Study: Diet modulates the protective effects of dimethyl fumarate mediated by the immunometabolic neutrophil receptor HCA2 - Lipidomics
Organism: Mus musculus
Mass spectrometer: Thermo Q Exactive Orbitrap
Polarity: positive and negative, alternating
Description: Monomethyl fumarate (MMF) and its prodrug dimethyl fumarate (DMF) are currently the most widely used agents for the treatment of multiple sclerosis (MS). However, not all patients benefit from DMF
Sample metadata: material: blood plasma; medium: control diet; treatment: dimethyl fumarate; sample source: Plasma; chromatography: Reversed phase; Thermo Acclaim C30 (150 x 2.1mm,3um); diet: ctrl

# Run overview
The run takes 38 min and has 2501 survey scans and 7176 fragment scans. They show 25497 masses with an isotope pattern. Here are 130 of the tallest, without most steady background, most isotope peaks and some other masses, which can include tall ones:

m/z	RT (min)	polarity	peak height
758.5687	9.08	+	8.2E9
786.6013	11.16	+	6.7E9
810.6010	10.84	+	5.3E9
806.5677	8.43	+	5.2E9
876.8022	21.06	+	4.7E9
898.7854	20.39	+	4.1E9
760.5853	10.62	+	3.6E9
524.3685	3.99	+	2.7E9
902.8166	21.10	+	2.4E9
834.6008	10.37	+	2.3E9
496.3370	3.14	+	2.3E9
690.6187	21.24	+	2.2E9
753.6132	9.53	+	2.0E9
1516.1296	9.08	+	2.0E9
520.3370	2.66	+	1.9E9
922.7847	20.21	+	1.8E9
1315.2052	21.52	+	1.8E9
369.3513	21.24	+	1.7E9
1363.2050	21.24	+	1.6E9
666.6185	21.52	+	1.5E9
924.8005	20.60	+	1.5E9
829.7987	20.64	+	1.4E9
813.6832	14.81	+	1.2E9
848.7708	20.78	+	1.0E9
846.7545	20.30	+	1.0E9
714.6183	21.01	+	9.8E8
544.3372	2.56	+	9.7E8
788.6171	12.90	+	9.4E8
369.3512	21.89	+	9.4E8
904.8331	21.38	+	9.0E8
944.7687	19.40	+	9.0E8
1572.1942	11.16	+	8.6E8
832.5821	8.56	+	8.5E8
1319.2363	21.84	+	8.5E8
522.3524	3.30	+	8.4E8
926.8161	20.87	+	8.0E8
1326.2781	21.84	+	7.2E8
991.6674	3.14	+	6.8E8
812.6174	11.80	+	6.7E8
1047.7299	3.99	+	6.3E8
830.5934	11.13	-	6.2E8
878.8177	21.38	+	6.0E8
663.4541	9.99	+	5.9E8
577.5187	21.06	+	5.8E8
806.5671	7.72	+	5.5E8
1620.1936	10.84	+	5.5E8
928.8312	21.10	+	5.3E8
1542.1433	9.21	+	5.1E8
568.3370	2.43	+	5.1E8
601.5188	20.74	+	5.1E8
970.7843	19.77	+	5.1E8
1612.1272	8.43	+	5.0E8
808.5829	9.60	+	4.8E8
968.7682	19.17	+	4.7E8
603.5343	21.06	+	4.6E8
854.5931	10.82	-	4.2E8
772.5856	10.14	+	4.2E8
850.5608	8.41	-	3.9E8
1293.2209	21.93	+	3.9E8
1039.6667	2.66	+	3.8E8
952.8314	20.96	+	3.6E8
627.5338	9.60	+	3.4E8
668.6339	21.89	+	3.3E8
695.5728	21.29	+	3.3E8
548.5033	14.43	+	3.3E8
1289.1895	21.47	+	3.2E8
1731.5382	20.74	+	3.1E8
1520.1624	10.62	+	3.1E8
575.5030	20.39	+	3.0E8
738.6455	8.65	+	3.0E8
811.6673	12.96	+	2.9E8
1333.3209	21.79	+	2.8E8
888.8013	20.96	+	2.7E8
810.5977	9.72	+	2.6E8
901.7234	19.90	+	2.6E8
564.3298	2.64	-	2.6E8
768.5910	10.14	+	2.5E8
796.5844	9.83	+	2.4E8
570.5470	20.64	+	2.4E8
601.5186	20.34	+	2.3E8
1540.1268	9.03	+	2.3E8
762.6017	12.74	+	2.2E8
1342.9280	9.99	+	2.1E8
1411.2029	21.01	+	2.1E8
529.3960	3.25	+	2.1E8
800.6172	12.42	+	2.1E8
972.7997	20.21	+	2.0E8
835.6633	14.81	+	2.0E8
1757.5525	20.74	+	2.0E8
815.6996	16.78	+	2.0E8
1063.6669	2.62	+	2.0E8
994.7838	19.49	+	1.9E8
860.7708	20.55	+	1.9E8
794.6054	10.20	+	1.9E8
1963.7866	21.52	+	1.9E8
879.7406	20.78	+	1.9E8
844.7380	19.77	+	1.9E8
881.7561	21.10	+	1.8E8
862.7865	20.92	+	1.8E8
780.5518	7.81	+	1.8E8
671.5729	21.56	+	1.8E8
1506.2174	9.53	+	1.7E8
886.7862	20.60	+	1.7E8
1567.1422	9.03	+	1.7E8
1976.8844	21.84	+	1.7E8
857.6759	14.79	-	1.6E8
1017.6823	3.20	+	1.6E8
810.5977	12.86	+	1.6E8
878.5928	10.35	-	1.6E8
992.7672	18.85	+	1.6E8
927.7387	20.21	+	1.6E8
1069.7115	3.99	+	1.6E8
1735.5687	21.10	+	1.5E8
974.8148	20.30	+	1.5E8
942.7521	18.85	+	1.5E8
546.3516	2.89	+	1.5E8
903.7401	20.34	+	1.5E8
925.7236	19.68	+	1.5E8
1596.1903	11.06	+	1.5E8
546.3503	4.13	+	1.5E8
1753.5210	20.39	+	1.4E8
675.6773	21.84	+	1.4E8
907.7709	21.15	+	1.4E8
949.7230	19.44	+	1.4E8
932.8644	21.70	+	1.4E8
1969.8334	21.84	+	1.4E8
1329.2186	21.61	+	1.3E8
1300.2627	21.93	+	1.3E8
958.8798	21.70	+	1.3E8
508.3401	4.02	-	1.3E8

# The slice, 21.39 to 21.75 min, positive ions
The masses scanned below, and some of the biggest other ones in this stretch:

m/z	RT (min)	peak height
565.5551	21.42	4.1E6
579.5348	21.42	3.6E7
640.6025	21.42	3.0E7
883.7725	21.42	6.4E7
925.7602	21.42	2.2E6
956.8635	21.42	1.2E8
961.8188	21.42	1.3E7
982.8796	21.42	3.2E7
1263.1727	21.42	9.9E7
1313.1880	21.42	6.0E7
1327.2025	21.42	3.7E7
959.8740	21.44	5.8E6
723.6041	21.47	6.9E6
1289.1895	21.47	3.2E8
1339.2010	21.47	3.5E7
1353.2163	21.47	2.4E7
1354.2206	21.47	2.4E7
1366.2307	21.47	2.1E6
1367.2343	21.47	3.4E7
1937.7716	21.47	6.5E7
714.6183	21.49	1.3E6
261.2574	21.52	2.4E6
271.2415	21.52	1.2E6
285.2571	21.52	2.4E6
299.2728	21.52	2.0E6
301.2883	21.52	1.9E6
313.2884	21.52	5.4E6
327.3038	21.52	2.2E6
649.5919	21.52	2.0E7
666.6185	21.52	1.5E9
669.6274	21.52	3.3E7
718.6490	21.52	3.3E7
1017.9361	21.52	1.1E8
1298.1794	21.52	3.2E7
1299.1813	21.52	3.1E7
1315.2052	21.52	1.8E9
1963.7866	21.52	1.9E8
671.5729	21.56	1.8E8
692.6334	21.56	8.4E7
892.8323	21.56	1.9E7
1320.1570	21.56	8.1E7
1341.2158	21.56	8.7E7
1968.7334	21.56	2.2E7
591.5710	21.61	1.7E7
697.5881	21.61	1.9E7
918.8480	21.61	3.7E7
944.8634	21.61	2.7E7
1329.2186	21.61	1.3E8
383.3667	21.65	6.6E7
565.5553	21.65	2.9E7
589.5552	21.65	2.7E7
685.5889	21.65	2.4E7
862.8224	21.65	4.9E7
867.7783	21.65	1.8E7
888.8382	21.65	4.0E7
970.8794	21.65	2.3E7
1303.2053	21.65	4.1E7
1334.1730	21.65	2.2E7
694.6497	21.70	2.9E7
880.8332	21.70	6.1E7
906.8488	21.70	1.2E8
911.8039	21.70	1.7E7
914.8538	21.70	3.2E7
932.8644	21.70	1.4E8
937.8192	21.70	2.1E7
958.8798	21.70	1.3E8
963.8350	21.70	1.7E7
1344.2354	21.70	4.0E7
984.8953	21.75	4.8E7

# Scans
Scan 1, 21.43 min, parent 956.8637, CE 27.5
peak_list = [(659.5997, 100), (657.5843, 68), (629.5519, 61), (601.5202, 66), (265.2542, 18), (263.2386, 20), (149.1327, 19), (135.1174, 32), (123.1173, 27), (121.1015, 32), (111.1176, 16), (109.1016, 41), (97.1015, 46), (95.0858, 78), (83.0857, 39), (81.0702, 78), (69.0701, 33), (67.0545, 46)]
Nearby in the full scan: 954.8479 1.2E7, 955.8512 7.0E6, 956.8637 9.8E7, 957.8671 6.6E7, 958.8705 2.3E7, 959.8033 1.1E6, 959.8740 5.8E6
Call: Lipid: TG 58:4 (C61H110O6, [M+NH4]+). Only the total of carbons and double bonds is known.
Fragment ions:
  m/z 67.0545 C5H7+
  m/z 69.0701 C5H9+
  m/z 81.0702 C6H9+
  m/z 83.0857 C6H11+
  m/z 95.0858 C7H11+
  m/z 97.1015 C7H13+
  m/z 109.1016 C8H13+
  m/z 111.1176 C8H15+
  m/z 121.1015 C9H13+
  m/z 123.1173 C9H15+
  m/z 135.1174 C10H15+
  m/z 149.1327 C11H17+
  m/z 263.2386 C18H31O+
  m/z 265.2542 C18H33O+
  m/z 601.5202 C39H69O4+
  m/z 629.5519 C41H73O4+
  m/z 657.5843 C43H77O4+
  m/z 659.5997 C43H79O4+

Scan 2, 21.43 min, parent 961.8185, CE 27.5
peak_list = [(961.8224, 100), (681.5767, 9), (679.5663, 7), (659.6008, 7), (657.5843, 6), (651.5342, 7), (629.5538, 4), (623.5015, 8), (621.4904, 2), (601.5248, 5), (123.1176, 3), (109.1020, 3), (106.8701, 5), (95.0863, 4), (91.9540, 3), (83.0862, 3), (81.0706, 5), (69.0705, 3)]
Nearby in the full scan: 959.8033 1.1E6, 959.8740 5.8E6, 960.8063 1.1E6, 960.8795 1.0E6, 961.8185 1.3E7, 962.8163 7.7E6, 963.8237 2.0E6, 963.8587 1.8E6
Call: Appears at about the same time as scan 1, and the two masses fit one molecule, C61H110O6, as [M+NH4]+ there and [M+Na]+ here. So this ion is probably C61H110NaO6+.
Fragment ions:
  m/z 69.0705 C5H9+
  m/z 81.0706 C6H9+
  m/z 83.0862 C6H11+
  m/z 95.0863 C7H11+
  m/z 109.1020 C8H13+
  m/z 123.1176 C9H15+
  m/z 601.5248 C39H69O4+
  m/z 621.4904 C39H66NaO4+
  m/z 681.5767 C43H78NaO4+
  m/z 961.8224 C61H110NaO6+ (precursor)

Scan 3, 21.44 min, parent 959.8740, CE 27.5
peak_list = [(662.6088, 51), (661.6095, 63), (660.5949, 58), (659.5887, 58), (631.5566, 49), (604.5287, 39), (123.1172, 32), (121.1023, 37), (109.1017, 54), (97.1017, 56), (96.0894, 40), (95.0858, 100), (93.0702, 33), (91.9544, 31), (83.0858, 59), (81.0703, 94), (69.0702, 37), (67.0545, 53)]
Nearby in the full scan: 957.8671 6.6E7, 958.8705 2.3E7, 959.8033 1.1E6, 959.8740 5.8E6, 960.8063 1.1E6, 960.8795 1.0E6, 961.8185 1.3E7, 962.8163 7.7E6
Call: Ion formula C60H115N2O6+; adduct and structure open. This ion alone may not settle the call. (p = 0.97).
Fragment ions:
  m/z 67.0545 C5H7+
  m/z 69.0702 C5H9+
  m/z 81.0703 C6H9+
  m/z 83.0858 C6H11+
  m/z 93.0702 C7H9+
  m/z 95.0858 C7H11+
  m/z 97.1017 C7H13+
  m/z 109.1017 C8H13+
  m/z 121.1023 C9H13+
  m/z 123.1172 C9H15+
  m/z 604.5287 C38H70NO4+
  m/z 660.5949 C42H78NO4+
  m/z 662.6088 C42H80NO4+

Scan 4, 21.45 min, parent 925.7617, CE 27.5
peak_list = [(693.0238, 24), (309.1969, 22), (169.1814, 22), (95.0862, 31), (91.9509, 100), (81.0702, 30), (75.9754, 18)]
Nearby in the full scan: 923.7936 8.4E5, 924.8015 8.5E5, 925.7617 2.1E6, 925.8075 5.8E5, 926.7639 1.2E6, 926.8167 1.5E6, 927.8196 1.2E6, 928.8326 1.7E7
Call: Ion formula C57H106KO6+; adduct and structure open. This ion alone may not settle the call. Much of the strong signal is not assigned to this ion.

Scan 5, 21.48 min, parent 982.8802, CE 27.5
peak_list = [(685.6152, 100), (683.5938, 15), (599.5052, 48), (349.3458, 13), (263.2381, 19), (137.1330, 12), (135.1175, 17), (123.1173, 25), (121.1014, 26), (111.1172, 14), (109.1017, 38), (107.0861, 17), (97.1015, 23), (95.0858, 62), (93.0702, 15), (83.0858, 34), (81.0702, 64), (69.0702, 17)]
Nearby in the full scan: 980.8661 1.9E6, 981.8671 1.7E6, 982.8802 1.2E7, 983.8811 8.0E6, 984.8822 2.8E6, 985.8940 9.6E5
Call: [M+NH4]+ of TG 60:5, C63H112O6 (rule-based lipid annotation). Sum composition; the individual chains are not resolved.
Fragment ions:
  m/z 69.0702 C5H9+
  m/z 81.0702 C6H9+
  m/z 83.0858 C6H11+
  m/z 93.0702 C7H9+
  m/z 95.0858 C7H11+
  m/z 97.1015 C7H13+
  m/z 107.0861 C8H11+
  m/z 109.1017 C8H13+
  m/z 111.1172 C8H15+
  m/z 121.1014 C9H13+
  m/z 123.1173 C9H15+
  m/z 135.1175 C10H15+
  m/z 137.1330 C10H17+
  m/z 263.2381 C18H31O+
  m/z 349.3458 C24H45O+
  m/z 599.5052 C39H67O4+
  m/z 683.5938 C45H79O4+
  m/z 685.6152 C45H81O4+

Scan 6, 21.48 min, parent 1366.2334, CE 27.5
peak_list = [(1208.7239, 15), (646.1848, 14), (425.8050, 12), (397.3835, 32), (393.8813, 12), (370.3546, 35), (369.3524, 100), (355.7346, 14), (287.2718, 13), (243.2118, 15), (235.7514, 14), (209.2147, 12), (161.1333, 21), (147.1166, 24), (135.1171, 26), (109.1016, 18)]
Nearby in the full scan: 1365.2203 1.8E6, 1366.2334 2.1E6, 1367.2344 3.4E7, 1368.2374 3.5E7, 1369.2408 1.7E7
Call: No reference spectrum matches. No formula scored well. Small ions: 161.1333 C12H17+, 135.1171 C10H15+, 109.1016 C8H13+.

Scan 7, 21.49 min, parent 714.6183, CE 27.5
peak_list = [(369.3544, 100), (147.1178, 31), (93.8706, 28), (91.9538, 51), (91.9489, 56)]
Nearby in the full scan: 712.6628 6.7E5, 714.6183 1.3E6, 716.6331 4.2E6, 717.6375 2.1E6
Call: Likely formula C49H76O2 ([M+NH4]+, ion C49H80NO2+). Much of the strong signal is not assigned to this ion.

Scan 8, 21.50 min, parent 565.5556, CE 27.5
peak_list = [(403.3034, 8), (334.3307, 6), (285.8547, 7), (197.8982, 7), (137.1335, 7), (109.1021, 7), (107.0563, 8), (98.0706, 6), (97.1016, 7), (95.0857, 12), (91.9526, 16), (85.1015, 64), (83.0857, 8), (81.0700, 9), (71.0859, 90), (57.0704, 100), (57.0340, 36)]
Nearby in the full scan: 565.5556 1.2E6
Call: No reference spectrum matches. Formula candidates: C37H73O3+, score 0.78. If right, neutral C37H72O3, [M+H]+. Under C37H73O3+: fragment formulas: 137.1335 C10H17+, 109.1021 C8H13+, 97.1016 C7H13+, 95.0857 C7H11+, 85.1015 C6H13+, 83.0857 C6H11+, 81.0700 C6H9+, 71.0859 C5H11+, 57.0704 C4H9+, 57.0340 C3H5O+.

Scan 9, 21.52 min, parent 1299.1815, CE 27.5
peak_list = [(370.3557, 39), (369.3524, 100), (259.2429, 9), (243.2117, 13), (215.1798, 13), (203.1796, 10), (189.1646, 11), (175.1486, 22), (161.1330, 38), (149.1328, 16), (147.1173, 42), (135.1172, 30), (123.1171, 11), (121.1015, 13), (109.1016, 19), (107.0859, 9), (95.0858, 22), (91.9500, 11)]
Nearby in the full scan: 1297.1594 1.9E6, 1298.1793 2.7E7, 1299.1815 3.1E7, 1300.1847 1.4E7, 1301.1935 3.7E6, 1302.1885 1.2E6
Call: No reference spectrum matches. No formula scored well. Small ions: 161.1330 C12H17+, 149.1328 C11H17+, 147.1173 C11H15+, 135.1172 C10H15+, 123.1171 C9H15+, 121.1015 C9H13+, 109.1016 C8H13+, 107.0859 C8H11+, 95.0858 C7H11+.

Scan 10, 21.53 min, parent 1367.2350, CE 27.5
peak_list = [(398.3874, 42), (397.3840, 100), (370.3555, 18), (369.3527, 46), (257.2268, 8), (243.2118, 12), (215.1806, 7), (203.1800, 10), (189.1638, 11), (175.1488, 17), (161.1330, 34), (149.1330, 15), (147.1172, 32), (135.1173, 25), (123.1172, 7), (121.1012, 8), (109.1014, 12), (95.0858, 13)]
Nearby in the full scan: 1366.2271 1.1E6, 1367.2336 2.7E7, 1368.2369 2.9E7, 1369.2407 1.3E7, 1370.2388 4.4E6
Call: Probably CE 20:3, C47H78O2, as [2M+NH4]+. This ion alone may not settle the call. (p = 0.90).
Fragment ions:
  m/z 95.0858 C7H11+
  m/z 109.1014 C8H13+
  m/z 121.1012 C9H13+
  m/z 123.1172 C9H15+
  m/z 135.1173 C10H15+
  m/z 147.1172 C11H15+
  m/z 149.1330 C11H17+
  m/z 161.1330 C12H17+
  m/z 175.1488 C13H19+
  m/z 189.1638 C14H21+
  m/z 203.1800 C15H23+
  m/z 215.1806 C16H23+
  m/z 243.2118 C18H27+
  m/z 257.2268 C19H29+
  m/z 369.3527 C27H45+
  m/z 397.3840 C29H49+

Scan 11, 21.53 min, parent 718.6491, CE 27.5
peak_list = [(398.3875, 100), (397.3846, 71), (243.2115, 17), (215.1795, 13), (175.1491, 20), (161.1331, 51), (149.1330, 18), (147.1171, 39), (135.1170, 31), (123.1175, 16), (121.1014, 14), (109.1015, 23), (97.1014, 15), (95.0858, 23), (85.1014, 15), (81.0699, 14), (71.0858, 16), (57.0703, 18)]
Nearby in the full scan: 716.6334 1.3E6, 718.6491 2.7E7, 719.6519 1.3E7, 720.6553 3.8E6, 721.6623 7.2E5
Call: Ion formula C49H84NO2+; adduct and structure open. (p = 1.00). Likely class: Steroids and steroid derivatives.
Fragment ions:
  m/z 57.0703 C4H9+
  m/z 71.0858 C5H11+
  m/z 81.0699 C6H9+
  m/z 85.1014 C6H13+
  m/z 95.0858 C7H11+
  m/z 97.1014 C7H13+
  m/z 109.1015 C8H13+
  m/z 121.1014 C9H13+
  m/z 123.1175 C9H15+
  m/z 135.1170 C10H15+
  m/z 147.1171 C11H15+
  m/z 149.1330 C11H17+
  m/z 161.1331 C12H17+
  m/z 175.1491 C13H19+
  m/z 215.1795 C16H23+
  m/z 243.2115 C18H27+
  m/z 397.3846 C29H49+

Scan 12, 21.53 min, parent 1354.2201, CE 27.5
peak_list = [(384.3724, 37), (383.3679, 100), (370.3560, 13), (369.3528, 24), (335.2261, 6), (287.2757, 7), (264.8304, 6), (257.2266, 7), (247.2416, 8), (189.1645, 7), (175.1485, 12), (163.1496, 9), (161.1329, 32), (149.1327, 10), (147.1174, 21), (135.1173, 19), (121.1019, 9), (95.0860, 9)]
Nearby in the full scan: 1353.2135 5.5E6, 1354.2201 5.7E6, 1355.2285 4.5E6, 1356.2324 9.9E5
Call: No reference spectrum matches. No formula scored well. Small ions: 163.1496 C12H19+, 161.1329 C12H17+, 149.1327 C11H17+, 147.1174 C11H15+, 135.1173 C10H15+, 121.1019 C9H13+, 95.0860 C7H11+.

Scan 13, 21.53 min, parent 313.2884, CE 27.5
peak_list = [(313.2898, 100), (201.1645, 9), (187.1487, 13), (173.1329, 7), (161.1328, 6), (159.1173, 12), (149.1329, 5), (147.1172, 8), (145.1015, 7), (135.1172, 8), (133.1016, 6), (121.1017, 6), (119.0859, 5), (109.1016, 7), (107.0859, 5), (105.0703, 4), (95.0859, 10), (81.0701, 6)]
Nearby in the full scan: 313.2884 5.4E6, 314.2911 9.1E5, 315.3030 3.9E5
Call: Ion formula C23H37+; adduct and structure open. (p = 0.90).
Fragment ions:
  m/z 81.0701 C6H9+
  m/z 95.0859 C7H11+
  m/z 105.0703 C8H9+
  m/z 107.0859 C8H11+
  m/z 109.1016 C8H13+
  m/z 119.0859 C9H11+
  m/z 121.1017 C9H13+
  m/z 133.1016 C10H13+
  m/z 135.1172 C10H15+
  m/z 145.1015 C11H13+
  m/z 147.1172 C11H15+
  m/z 149.1329 C11H17+
  m/z 159.1173 C12H15+
  m/z 161.1328 C12H17+
  m/z 173.1329 C13H17+
  m/z 187.1487 C14H19+
  m/z 201.1645 C15H21+
  m/z 313.2898 C23H37+ (precursor)

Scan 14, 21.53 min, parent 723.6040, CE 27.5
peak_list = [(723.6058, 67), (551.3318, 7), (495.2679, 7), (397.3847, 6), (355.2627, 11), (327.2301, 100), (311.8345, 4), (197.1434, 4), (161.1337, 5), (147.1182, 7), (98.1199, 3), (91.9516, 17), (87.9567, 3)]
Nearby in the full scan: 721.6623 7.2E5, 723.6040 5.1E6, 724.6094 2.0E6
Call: [M+Na]+ of C49H80O2; probably SE 29:1/20:4, CCC=CCC=CCC=CCC=CCCCCCCC(=O)OC1CCC2(C)C(=CCC3C2CCC2(C)C(C(C)CCC(CC)C(C)C)CCC32)C1 or a near isomer. (p = 0.72).
Fragment ions:
  m/z 147.1182 C11H15+
  m/z 161.1337 C12H17+
  m/z 327.2301 C20H32NaO2+
  m/z 723.6058 C49H80NaO2+ (precursor)

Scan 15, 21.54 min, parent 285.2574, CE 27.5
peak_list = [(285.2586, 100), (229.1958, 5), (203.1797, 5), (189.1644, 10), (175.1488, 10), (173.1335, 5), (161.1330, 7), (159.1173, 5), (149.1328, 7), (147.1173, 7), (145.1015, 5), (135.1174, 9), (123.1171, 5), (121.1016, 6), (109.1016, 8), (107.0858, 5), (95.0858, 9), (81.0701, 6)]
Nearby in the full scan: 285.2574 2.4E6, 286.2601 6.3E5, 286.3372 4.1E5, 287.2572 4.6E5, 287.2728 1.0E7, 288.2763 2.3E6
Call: Ion formula C21H33+; adduct and structure open. (p = 0.99).
Fragment ions:
  m/z 81.0701 C6H9+
  m/z 95.0858 C7H11+
  m/z 107.0858 C8H11+
  m/z 109.1016 C8H13+
  m/z 121.1016 C9H13+
  m/z 123.1171 C9H15+
  m/z 135.1174 C10H15+
  m/z 145.1015 C11H13+
  m/z 147.1173 C11H15+
  m/z 149.1328 C11H17+
  m/z 159.1173 C12H15+
  m/z 161.1330 C12H17+
  m/z 173.1335 C13H17+
  m/z 175.1488 C13H19+
  m/z 189.1644 C14H21+
  m/z 203.1797 C15H23+
  m/z 229.1958 C17H25+
  m/z 285.2586 C21H33+ (precursor)

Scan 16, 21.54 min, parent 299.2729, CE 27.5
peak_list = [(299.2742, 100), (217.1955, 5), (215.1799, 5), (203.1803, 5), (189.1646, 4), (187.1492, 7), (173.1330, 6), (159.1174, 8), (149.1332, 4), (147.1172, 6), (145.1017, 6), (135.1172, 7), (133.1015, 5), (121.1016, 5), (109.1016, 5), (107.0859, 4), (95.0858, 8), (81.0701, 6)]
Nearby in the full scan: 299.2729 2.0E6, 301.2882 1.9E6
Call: Ion formula C22H35+; adduct and structure open. (p = 0.98).
Fragment ions:
  m/z 81.0701 C6H9+
  m/z 95.0858 C7H11+
  m/z 107.0859 C8H11+
  m/z 109.1016 C8H13+
  m/z 121.1016 C9H13+
  m/z 133.1015 C10H13+
  m/z 135.1172 C10H15+
  m/z 145.1017 C11H13+
  m/z 147.1172 C11H15+
  m/z 149.1332 C11H17+
  m/z 159.1174 C12H15+
  m/z 173.1330 C13H17+
  m/z 187.1492 C14H19+
  m/z 189.1646 C14H21+
  m/z 203.1803 C15H23+
  m/z 215.1799 C16H23+
  m/z 217.1955 C16H25+
  m/z 299.2742 C22H35+ (precursor)

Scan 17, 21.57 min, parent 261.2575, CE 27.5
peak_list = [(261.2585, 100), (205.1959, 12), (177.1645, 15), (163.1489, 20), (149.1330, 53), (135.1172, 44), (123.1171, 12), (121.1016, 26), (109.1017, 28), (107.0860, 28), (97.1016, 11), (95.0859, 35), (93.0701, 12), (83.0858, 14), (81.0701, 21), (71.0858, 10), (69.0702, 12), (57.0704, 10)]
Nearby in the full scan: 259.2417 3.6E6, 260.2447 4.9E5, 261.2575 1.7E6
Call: Ion formula C19H33+; adduct and structure open. (p = 1.00). Likely class: Unsaturated hydrocarbons.
Fragment ions:
  m/z 57.0704 C4H9+
  m/z 69.0702 C5H9+
  m/z 71.0858 C5H11+
  m/z 81.0701 C6H9+
  m/z 83.0858 C6H11+
  m/z 93.0701 C7H9+
  m/z 95.0859 C7H11+
  m/z 97.1016 C7H13+
  m/z 107.0860 C8H11+
  m/z 109.1017 C8H13+
  m/z 121.1016 C9H13+
  m/z 123.1171 C9H15+
  m/z 135.1172 C10H15+
  m/z 149.1330 C11H17+
  m/z 163.1489 C12H19+
  m/z 177.1645 C13H21+
  m/z 205.1959 C15H25+
  m/z 261.2585 C19H33+ (precursor)

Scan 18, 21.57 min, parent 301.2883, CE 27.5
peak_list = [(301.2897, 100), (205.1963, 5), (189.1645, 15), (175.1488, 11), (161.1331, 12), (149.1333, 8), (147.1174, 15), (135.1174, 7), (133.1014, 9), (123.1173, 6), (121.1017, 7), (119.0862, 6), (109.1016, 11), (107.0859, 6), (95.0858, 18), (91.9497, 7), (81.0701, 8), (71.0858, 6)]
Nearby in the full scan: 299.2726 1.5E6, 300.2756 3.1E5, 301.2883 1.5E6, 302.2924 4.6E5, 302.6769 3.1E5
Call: Ion formula C22H37+; adduct and structure open. (p = 0.97).
Fragment ions:
  m/z 71.0858 C5H11+
  m/z 81.0701 C6H9+
  m/z 95.0858 C7H11+
  m/z 107.0859 C8H11+
  m/z 109.1016 C8H13+
  m/z 119.0862 C9H11+
  m/z 121.1017 C9H13+
  m/z 123.1173 C9H15+
  m/z 133.1014 C10H13+
  m/z 135.1174 C10H15+
  m/z 147.1174 C11H15+
  m/z 149.1333 C11H17+
  m/z 161.1331 C12H17+
  m/z 175.1488 C13H19+
  m/z 189.1645 C14H21+
  m/z 205.1963 C15H25+
  m/z 301.2897 C22H37+ (precursor)

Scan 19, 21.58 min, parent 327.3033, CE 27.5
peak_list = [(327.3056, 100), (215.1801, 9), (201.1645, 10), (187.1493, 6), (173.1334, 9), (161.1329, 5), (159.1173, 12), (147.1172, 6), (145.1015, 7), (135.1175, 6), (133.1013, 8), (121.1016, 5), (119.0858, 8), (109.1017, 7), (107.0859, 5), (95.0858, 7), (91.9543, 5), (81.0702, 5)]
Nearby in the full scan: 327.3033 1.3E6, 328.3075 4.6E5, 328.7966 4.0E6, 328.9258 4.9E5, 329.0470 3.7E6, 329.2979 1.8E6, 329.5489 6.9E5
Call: Best ion formula, uncertain: C24H39+. (p = 0.74).
Fragment ions:
  m/z 81.0702 C6H9+
  m/z 95.0858 C7H11+
  m/z 107.0859 C8H11+
  m/z 109.1017 C8H13+
  m/z 119.0858 C9H11+
  m/z 121.1016 C9H13+
  m/z 133.1013 C10H13+
  m/z 135.1175 C10H15+
  m/z 145.1015 C11H13+
  m/z 147.1172 C11H15+
  m/z 159.1173 C12H15+
  m/z 161.1329 C12H17+
  m/z 173.1334 C13H17+
  m/z 187.1493 C14H19+
  m/z 201.1645 C15H21+
  m/z 215.1801 C16H23+
  m/z 327.3056 C24H39+ (precursor)

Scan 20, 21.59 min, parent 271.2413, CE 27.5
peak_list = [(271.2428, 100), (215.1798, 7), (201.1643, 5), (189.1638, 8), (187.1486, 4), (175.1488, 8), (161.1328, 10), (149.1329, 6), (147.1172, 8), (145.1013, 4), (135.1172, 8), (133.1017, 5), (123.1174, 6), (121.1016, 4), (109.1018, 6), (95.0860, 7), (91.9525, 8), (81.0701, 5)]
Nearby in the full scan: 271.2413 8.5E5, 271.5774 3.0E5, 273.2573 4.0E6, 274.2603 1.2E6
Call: Ion formula C20H31+; adduct and structure open. (p = 1.00).
Fragment ions:
  m/z 81.0701 C6H9+
  m/z 95.0860 C7H11+
  m/z 109.1018 C8H13+
  m/z 121.1016 C9H13+
  m/z 123.1174 C9H15+
  m/z 133.1017 C10H13+
  m/z 135.1172 C10H15+
  m/z 145.1013 C11H13+
  m/z 147.1172 C11H15+
  m/z 149.1329 C11H17+
  m/z 161.1328 C12H17+
  m/z 175.1488 C13H19+
  m/z 187.1486 C14H19+
  m/z 189.1638 C14H21+
  m/z 201.1643 C15H21+
  m/z 215.1798 C16H23+
  m/z 271.2428 C20H31+ (precursor)

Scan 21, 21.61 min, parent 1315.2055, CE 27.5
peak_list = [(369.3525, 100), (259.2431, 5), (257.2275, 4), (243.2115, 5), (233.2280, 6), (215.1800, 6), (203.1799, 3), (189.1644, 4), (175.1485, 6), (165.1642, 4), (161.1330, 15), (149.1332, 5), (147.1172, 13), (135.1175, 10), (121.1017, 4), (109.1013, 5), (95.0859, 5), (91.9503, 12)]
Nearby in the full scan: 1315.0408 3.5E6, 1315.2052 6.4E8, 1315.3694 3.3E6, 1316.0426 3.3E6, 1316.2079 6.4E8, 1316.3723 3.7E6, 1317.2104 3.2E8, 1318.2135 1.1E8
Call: [2M+NH4]+ of CE 18:2, C45H76O2. This ion alone may not settle the call. (p = 0.91).
Fragment ions:
  m/z 95.0859 C7H11+
  m/z 109.1013 C8H13+
  m/z 121.1017 C9H13+
  m/z 135.1175 C10H15+
  m/z 147.1172 C11H15+
  m/z 149.1332 C11H17+
  m/z 161.1330 C12H17+
  m/z 175.1485 C13H19+
  m/z 215.1800 C16H23+
  m/z 233.2280 C17H29+
  m/z 243.2115 C18H27+
  m/z 257.2275 C19H29+
  m/z 259.2431 C19H31+
  m/z 369.3525 C27H45+

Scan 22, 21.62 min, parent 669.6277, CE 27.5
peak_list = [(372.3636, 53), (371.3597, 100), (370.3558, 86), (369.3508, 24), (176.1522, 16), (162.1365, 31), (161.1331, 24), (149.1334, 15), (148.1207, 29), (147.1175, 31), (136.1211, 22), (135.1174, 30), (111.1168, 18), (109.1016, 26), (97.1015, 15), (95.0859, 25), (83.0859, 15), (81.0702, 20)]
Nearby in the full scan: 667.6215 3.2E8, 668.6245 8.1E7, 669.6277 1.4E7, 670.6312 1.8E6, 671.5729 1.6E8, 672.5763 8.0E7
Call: Best ion formula, uncertain: C44H81N2O2+. The call may need more than this one scan. (p = 0.57).
Fragment ions:
  m/z 81.0702 C6H9+
  m/z 83.0859 C6H11+
  m/z 95.0859 C7H11+
  m/z 97.1015 C7H13+
  m/z 109.1016 C8H13+
  m/z 111.1168 C8H15+
  m/z 135.1174 C10H15+
  m/z 147.1175 C11H15+
  m/z 149.1334 C11H17+
  m/z 161.1331 C12H17+
  m/z 372.3636 C26H46N+

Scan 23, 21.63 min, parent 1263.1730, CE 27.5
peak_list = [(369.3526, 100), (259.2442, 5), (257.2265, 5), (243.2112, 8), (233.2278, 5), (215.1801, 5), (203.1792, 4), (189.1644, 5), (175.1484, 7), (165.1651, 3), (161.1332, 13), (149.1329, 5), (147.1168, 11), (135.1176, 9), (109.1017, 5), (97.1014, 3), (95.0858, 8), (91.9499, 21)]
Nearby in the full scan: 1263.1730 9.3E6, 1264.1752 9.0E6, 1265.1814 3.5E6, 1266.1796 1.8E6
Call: Probably CE 16:1, C43H74O2, as [2M+NH4]+. This ion alone may not settle the call. (p = 0.83).
Fragment ions:
  m/z 95.0858 C7H11+
  m/z 109.1017 C8H13+
  m/z 135.1176 C10H15+
  m/z 147.1168 C11H15+
  m/z 149.1329 C11H17+
  m/z 161.1332 C12H17+
  m/z 175.1484 C13H19+
  m/z 189.1644 C14H21+
  m/z 215.1801 C16H23+
  m/z 233.2278 C17H29+
  m/z 243.2112 C18H27+
  m/z 257.2265 C19H29+
  m/z 259.2442 C19H31+
  m/z 369.3526 C27H45+

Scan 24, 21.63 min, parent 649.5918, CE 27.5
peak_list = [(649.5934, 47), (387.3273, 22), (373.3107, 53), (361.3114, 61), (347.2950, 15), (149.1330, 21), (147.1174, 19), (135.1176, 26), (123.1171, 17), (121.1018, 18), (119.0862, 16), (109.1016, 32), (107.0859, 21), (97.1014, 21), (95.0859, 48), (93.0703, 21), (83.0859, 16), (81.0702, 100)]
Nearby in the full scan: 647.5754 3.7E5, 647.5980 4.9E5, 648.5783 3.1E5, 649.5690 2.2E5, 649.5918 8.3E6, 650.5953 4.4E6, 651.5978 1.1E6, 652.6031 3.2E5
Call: A weak lead: CE 18:2, C45H76O2, [M+H]+. (p = 0.53).
Fragment ions:
  m/z 81.0702 C6H9+
  m/z 83.0859 C6H11+
  m/z 93.0703 C7H9+
  m/z 95.0859 C7H11+
  m/z 97.1014 C7H13+
  m/z 107.0859 C8H11+
  m/z 109.1016 C8H13+
  m/z 119.0862 C9H11+
  m/z 121.1018 C9H13+
  m/z 123.1171 C9H15+
  m/z 135.1176 C10H15+
  m/z 147.1174 C11H15+
  m/z 149.1330 C11H17+
  m/z 347.2950 C23H39O2+
  m/z 361.3114 C24H41O2+
  m/z 373.3107 C25H41O2+
  m/z 387.3273 C26H43O2+
  m/z 649.5934 C45H77O2+ (precursor)

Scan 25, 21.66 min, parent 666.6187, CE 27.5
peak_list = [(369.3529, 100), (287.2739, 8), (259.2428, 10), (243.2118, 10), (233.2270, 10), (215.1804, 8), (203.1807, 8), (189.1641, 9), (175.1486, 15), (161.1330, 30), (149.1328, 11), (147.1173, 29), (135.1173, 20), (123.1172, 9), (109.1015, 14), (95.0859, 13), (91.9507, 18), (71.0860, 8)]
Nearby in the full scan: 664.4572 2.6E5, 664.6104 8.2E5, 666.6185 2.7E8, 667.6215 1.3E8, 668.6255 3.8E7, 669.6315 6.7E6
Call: Comes out with scan 21, and together they fit one molecule, C45H76O2, as [2M+NH4]+ there and [M+NH4]+ here. cholesteryl ester; CE 18:2; C45H76O2; [M+NH4]+. The chain is known only by its carbons and double bonds.
Fragment ions:
  m/z 71.0860 C5H11+
  m/z 95.0859 C7H11+
  m/z 109.1015 C8H13+
  m/z 123.1172 C9H15+
  m/z 135.1173 C10H15+
  m/z 147.1173 C11H15+
  m/z 149.1328 C11H17+
  m/z 161.1330 C12H17+
  m/z 175.1486 C13H19+
  m/z 189.1641 C14H21+
  m/z 203.1807 C15H23+
  m/z 215.1804 C16H23+
  m/z 233.2270 C17H29+
  m/z 243.2118 C18H27+
  m/z 259.2428 C19H31+
  m/z 287.2739 C21H35+
  m/z 369.3529 C27H45+

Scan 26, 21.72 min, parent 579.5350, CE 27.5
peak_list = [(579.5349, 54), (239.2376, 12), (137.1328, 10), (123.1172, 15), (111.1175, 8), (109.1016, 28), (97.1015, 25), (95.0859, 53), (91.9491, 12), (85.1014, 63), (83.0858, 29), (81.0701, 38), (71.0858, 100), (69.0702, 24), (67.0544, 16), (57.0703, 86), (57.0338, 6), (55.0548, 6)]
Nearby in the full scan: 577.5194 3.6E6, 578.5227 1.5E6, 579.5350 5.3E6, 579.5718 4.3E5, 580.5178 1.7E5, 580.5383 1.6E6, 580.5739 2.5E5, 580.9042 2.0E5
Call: Ion formula C37H71O4+; adduct and structure open. (p = 1.00). Likely class: Glycerolipids.
Fragment ions:
  m/z 55.0548 C4H7+
  m/z 57.0338 C3H5O+
  m/z 57.0703 C4H9+
  m/z 67.0544 C5H7+
  m/z 69.0702 C5H9+
  m/z 71.0858 C5H11+
  m/z 81.0701 C6H9+
  m/z 83.0858 C6H11+
  m/z 85.1014 C6H13+
  m/z 95.0859 C7H11+
  m/z 97.1015 C7H13+
  m/z 109.1016 C8H13+
  m/z 111.1175 C8H15+
  m/z 123.1172 C9H15+
  m/z 137.1328 C10H17+
  m/z 239.2376 C16H31O+
  m/z 579.5349 C37H71O4+ (precursor)

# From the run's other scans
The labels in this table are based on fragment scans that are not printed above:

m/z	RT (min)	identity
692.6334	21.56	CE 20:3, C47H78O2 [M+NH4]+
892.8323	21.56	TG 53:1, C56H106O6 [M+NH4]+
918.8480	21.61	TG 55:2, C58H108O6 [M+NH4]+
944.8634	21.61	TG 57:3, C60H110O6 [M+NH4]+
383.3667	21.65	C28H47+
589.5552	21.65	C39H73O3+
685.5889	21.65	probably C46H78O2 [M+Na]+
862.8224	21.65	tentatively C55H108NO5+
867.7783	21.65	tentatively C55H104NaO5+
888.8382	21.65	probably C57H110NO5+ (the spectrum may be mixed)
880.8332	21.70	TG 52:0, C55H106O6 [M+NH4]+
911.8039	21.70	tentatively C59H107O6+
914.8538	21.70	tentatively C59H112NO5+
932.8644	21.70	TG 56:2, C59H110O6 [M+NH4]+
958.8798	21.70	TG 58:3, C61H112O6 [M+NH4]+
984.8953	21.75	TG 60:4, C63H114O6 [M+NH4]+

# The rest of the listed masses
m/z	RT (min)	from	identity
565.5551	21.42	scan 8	unknown
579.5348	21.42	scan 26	C37H71O4+
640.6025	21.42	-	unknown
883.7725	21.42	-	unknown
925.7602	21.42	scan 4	probably C57H106KO6+ (the spectrum may be mixed)
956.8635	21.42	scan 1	TG 58:4, C61H110O6 [M+NH4]+
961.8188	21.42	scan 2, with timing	probably [M+Na]+ of the molecule that gives 956.8635 (TG 58:4)
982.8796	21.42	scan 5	TG 60:5, C63H112O6 [M+NH4]+
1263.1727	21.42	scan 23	likely CE 16:1, C43H74O2 [2M+NH4]+
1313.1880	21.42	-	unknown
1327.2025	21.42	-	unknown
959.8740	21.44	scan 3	probably C60H115N2O6+
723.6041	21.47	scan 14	likely SE 29:1/20:4 or an isomer, C49H80O2 [M+Na]+
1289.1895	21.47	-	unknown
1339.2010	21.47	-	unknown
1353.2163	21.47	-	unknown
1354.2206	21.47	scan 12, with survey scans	probably an isotope peak of 1353.2163
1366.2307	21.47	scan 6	unknown
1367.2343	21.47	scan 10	likely CE 20:3, C47H78O2 [2M+NH4]+
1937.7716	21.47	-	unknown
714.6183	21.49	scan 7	probably C49H76O2 [M+NH4]+ (the spectrum may be mixed)
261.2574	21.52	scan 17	C19H33+
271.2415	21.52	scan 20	C20H31+
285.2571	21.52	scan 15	C21H33+
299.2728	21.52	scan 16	C22H35+
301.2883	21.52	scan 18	C22H37+
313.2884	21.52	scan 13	C23H37+
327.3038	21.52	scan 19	tentatively C24H39+
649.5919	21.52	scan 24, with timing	probably [M+H]+ of the molecule that gives 666.6185 (CE 18:2)
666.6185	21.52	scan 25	CE 18:2, C45H76O2 [M+NH4]+
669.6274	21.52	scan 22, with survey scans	probably an isotope peak of 666.6185, and not the ion that its scan alone suggests
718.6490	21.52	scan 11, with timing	probably [M+NH4]+ of the molecule that gives 723.6041 (likely SE 29:1/20:4 or an isomer)
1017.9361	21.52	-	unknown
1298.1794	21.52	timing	probably [2M+H]+ of the molecule that gives 666.6185 (CE 18:2)
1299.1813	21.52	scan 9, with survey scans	probably an isotope peak of 1298.1794
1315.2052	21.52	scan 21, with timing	probably [2M+NH4]+ of the molecule that gives 666.6185 (CE 18:2)
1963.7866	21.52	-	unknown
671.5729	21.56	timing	probably [M+Na]+ of the molecule that gives 666.6185 (CE 18:2)
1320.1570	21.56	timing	probably [2M+Na]+ of the molecule that gives 666.6185 (CE 18:2)
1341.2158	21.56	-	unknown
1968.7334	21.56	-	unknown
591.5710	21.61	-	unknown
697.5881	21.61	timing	probably [M+Na]+ of the molecule that gives 692.6334 (CE 20:3)
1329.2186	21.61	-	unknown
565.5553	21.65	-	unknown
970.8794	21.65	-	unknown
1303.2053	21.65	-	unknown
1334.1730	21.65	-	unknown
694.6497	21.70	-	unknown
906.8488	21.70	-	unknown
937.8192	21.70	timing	probably [M+Na]+ of the molecule that gives 932.8644 (TG 56:2)
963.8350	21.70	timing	probably [M+Na]+ of the molecule that gives 958.8798 (TG 58:3)
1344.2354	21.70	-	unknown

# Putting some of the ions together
- At 21.42 min, 2 masses probably come from one molecule, TG 58:4 (C61H110O6): 956.8635 [M+NH4]+ and 961.8188 [M+Na]+.
- At 21.47 min, 2 masses probably come from one molecule, likely SE 29:1/20:4 or an isomer (C49H80O2): 723.6041 [M+Na]+ and 718.6490 [M+NH4]+.
- At 21.52 min, 6 masses probably come from one molecule, CE 18:2 (C45H76O2): 666.6185 [M+NH4]+, 649.5919 [M+H]+, 671.5729 [M+Na]+, 1298.1794 [2M+H]+, 1320.1570 [2M+Na]+ and 1315.2052 [2M+NH4]+.
- At 21.56 min, 2 masses probably come from one molecule, CE 20:3 (C47H78O2): 692.6334 [M+NH4]+ and 697.5881 [M+Na]+.
- At 21.70 min, 2 masses probably come from one molecule, TG 56:2 (C59H110O6): 932.8644 [M+NH4]+ and 937.8192 [M+Na]+.
- At 21.70 min, 2 masses probably come from one molecule, TG 58:3 (C61H112O6): 958.8798 [M+NH4]+ and 963.8350 [M+Na]+.